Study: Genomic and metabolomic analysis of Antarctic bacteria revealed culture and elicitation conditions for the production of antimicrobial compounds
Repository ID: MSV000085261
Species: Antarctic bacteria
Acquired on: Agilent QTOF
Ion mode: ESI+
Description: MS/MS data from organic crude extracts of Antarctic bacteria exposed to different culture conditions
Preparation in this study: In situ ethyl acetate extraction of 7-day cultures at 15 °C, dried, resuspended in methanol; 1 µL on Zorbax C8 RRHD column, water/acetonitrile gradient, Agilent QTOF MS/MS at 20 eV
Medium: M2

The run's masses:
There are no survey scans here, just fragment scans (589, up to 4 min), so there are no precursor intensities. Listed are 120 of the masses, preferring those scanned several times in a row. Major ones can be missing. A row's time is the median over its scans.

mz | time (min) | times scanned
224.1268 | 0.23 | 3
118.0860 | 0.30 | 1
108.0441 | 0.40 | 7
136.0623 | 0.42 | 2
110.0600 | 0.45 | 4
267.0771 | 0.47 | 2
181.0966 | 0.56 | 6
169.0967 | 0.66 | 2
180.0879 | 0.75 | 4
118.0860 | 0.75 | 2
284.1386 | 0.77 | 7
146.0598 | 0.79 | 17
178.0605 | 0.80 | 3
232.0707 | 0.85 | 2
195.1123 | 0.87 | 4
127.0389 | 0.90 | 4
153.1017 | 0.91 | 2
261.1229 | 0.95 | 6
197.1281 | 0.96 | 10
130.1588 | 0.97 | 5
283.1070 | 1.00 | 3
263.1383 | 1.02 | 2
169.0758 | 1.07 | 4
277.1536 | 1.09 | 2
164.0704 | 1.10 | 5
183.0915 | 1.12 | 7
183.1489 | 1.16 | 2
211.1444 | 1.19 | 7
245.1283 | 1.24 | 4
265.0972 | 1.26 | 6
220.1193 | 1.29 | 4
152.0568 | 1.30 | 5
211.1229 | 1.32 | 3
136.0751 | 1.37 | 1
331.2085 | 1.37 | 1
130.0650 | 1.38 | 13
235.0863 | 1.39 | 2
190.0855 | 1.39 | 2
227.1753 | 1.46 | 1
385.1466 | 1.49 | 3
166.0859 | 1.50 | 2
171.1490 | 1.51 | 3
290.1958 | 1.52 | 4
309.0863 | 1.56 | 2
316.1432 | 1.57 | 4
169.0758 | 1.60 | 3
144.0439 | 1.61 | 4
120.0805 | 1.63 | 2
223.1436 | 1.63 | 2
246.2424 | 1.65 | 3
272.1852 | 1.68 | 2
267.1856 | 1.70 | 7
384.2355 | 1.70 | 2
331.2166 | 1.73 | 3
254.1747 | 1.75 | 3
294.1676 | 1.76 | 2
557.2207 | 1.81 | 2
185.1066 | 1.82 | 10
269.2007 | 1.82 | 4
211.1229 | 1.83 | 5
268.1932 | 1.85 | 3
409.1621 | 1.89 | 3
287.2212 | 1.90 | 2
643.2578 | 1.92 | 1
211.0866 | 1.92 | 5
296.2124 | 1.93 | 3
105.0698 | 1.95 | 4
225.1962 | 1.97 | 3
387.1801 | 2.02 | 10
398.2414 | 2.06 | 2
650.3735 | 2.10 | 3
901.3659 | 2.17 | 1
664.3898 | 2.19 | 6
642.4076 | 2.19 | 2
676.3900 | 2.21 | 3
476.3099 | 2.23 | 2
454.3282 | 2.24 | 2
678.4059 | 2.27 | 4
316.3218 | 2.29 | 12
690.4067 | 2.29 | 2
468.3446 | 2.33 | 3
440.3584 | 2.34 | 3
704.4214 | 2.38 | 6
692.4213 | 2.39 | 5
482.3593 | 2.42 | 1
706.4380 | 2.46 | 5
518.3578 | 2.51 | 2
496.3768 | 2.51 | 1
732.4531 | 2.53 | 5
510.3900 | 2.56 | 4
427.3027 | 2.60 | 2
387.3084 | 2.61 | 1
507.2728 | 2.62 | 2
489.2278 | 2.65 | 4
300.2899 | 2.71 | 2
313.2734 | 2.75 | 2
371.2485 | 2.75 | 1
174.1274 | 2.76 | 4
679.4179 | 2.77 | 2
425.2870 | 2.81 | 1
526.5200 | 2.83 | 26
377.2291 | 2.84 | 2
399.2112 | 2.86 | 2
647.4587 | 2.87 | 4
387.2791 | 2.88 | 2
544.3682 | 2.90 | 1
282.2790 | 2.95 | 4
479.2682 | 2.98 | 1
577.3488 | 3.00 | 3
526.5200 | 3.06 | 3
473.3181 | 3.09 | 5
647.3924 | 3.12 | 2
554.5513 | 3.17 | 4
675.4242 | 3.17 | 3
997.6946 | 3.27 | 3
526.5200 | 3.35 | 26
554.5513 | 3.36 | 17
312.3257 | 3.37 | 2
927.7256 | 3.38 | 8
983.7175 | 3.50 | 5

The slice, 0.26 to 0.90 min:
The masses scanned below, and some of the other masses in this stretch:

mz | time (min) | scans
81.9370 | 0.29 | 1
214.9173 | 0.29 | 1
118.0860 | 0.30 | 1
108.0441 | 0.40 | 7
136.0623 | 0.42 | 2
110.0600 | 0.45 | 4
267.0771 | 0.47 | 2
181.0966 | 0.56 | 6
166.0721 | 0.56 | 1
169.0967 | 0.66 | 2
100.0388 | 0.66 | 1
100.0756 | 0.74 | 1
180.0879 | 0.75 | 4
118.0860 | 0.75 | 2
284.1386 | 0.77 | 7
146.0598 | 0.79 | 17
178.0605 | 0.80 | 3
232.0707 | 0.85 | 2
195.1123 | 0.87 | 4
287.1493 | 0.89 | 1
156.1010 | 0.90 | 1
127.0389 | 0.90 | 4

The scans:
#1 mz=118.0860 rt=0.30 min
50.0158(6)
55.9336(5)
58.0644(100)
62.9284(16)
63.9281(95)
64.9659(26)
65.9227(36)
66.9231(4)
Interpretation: Composition C5H12NO2+; not identified further. This scan alone may not settle the call. Some main peaks are unassigned, so the spectrum may be mixed.

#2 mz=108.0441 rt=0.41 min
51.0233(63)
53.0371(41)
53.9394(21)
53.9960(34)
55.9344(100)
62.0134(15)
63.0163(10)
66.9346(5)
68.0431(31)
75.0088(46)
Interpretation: Ion formula probably C6H6NO+. Estimated probability 0.81.
Assigned peaks:
  51.0233 C4H3+ loss of C2H3NO
  53.0371 C4H5+ loss of C2HNO
  53.9960 C2NO+ loss of C4H6

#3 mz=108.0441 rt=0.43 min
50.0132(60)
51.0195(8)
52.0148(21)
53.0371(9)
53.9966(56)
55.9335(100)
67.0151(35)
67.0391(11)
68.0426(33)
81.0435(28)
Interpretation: Composition C6H6NO+; not identified further. This scan alone may not settle the call. Some main peaks are unassigned, so the spectrum may be mixed.

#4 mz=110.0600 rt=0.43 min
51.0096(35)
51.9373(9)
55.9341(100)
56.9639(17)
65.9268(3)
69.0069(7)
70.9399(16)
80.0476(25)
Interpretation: C6H8NO+; most likely C6H7NO as [M+H]+. No structure assigned. Some main peaks are unassigned, so the spectrum may be mixed.

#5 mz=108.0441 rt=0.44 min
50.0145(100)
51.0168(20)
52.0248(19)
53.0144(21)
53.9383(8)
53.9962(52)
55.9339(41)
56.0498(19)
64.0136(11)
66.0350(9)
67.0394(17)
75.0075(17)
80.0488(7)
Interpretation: Composition C6H6NO+; not identified further. This scan alone may not settle the call.

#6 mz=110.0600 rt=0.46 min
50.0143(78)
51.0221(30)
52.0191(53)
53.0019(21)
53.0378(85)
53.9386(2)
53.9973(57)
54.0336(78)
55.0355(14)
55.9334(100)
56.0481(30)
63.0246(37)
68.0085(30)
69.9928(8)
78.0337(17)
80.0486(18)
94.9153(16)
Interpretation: C6H8NO+; most likely C6H7NO as [M+H]+. No structure assigned. Estimated probability 0.92.
Assigned peaks:
  51.0221 C4H3+ loss of C2H5NO
  52.0191 C3H2N+ loss of C3H6O
  53.0019 C3HO+ loss of C3H7N
  53.0378 C4H5+ loss of C2H3NO
  53.9973 C2NO+ loss of C4H8
  54.0336 C3H4N+ loss of C3H4O
  56.0481 C3H6N+ loss of C3H2O
  78.0337 C5H4N+ loss of CH4O
  80.0486 C5H6N+ loss of CH2O

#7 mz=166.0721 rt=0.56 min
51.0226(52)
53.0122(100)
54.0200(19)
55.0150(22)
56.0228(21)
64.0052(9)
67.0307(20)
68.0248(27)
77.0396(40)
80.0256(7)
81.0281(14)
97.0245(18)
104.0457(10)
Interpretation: Ion formula probably C6H8N5O+. This scan alone may not settle the call. Estimated probability 0.70.
Assigned peaks:
  53.0122 C2HN2+

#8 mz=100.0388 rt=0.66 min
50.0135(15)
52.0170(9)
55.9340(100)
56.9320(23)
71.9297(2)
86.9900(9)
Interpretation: Composition C4H6NO2+; not identified further. This scan alone may not settle the call. Some main peaks are unassigned, so the spectrum may be mixed.

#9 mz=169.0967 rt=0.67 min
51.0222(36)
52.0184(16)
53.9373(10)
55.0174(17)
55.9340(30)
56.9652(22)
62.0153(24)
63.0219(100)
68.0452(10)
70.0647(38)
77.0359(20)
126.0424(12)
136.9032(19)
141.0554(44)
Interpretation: Ion formula probably C8H13N2O2+. Estimated probability 0.69.
Assigned peaks:
  51.0222 C4H3+
  52.0184 C3H2N+
  55.0174 C3H3O+
  63.0219 C5H3+
  70.0647 C4H8N+ loss of C4H5NO2

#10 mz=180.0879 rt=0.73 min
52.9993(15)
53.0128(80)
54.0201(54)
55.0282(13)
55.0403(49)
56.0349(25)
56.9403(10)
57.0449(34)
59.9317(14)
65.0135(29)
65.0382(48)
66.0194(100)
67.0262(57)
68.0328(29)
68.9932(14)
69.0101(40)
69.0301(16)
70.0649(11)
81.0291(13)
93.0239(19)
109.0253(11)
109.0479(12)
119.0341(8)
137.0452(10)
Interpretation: C7H10N5O+; most likely C7H9N5O as [M+H]+. No structure assigned. Estimated probability 0.81.
Assigned peaks:
  53.0128 C2HN2+
  55.0282 C2H3N2+
  57.0449 C2H5N2+
  65.0135 C3HN2+
  70.0649 C4H8N+
  119.0341 C5H3N4+ loss of C2H7NO
  137.0452 C5H5N4O+ loss of C2H5N

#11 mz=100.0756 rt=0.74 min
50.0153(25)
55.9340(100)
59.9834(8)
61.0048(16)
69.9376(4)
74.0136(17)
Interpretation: Ion formula probably C5H10NO+. Some main peaks are unassigned, so the spectrum may be mixed.

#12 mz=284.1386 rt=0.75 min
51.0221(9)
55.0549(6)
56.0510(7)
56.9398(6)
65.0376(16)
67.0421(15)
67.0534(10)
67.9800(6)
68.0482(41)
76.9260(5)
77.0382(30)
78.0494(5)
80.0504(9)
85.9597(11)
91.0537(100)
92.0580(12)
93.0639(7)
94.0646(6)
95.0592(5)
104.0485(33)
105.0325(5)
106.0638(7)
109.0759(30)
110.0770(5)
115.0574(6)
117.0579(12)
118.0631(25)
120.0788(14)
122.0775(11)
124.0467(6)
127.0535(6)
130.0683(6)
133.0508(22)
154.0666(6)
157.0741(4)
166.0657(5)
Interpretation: C16H18N3O2+; most likely C16H17N3O2 as [M+H]+. No structure assigned. Estimated probability 0.77.
Assigned peaks:
  51.0221 C4H3+
  55.0549 C4H7+
  65.0376 C5H5+
  67.0534 C5H7+
  68.0482 C4H6N+
  77.0382 C6H5+
  80.0504 C5H6N+
  91.0537 C7H7+
  94.0646 C6H8N+
  95.0592 C5H7N2+
  104.0485 C7H6N+
  105.0325 C7H5O+
  106.0638 C7H8N+
  109.0759 C6H9N2+
  118.0631 C8H8N+
  120.0788 C8H10N+
  127.0535 C10H7+
  157.0741 C10H9N2+
  166.0657 C12H8N+

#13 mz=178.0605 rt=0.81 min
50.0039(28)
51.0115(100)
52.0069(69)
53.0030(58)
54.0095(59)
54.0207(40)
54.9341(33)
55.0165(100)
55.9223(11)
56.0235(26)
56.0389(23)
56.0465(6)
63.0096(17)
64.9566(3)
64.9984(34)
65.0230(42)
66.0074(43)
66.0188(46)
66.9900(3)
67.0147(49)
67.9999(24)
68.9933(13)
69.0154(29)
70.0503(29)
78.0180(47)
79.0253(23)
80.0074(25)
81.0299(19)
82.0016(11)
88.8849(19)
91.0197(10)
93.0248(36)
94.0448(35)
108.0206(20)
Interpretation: Ion formula probably C8H8N3O2+. This scan alone may not settle the call. Estimated probability 0.74.
Assigned peaks:
  50.0039 C3N+
  53.0030 C3HO+

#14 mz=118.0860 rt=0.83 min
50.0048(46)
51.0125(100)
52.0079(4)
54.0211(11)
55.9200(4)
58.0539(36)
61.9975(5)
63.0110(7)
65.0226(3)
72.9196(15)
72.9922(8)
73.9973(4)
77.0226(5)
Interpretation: Composition C5H12NO2+; not identified further. This scan alone may not settle the call. Some main peaks are unassigned, so the spectrum may be mixed.

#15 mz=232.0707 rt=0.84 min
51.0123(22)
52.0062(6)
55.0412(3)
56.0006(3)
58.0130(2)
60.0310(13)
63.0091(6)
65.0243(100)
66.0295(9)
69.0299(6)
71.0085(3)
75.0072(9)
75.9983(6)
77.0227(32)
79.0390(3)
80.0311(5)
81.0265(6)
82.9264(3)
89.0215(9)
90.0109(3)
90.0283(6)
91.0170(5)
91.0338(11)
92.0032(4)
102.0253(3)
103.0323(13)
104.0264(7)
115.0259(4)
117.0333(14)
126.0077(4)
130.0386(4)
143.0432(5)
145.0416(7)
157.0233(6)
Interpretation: Formula candidates: C11H10N3O3+ 0.67. Top candidate: [M+H]+ of C11H9N3O3. If C11H10N3O3+: peaks explained: 143.0432 C5H7N2O3+, 117.0333 C8H5O+, 77.0227 C2H5O3+, 75.0072 C2H3O3+, 65.0243 CH5O3+, 63.0091 CH3O3+. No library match.

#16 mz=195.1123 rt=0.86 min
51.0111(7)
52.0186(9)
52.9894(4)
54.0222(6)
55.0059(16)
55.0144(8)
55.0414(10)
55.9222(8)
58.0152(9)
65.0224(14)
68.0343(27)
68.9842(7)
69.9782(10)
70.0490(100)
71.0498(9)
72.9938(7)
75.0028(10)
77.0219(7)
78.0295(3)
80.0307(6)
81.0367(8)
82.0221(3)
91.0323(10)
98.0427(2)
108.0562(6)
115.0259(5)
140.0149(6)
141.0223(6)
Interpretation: Ion formula probably C10H15N2O2+. This scan alone may not settle the call. Some main peaks are unassigned, so the spectrum may be mixed.

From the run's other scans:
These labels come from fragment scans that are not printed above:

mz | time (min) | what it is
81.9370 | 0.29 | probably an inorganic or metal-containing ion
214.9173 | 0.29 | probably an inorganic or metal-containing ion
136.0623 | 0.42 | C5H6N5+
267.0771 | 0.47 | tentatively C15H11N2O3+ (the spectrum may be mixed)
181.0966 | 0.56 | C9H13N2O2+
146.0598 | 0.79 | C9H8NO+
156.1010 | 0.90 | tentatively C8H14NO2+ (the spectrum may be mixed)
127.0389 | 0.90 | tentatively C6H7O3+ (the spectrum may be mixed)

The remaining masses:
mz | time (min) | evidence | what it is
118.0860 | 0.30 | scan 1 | probably C5H12NO2+ (the spectrum may be mixed)
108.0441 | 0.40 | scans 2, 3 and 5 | tentatively C6H6NO+
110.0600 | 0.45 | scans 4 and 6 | probably C6H7NO [M+H]+ (the spectrum may be mixed)
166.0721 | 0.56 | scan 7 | tentatively C6H8N5O+
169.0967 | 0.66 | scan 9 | tentatively C8H13N2O2+
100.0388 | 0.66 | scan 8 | probably C4H6NO2+ (the spectrum may be mixed)
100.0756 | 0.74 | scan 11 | tentatively C5H10NO+ (the spectrum may be mixed)
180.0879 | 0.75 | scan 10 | probably C7H9N5O [M+H]+
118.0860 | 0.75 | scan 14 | probably C5H12NO2+ (the spectrum may be mixed)
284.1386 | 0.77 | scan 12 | probably C16H17N3O2 [M+H]+
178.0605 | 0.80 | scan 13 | tentatively C8H8N3O2+
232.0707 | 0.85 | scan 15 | unlabelled
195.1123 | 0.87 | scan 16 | tentatively C10H15N2O2+ (the spectrum may be mixed)
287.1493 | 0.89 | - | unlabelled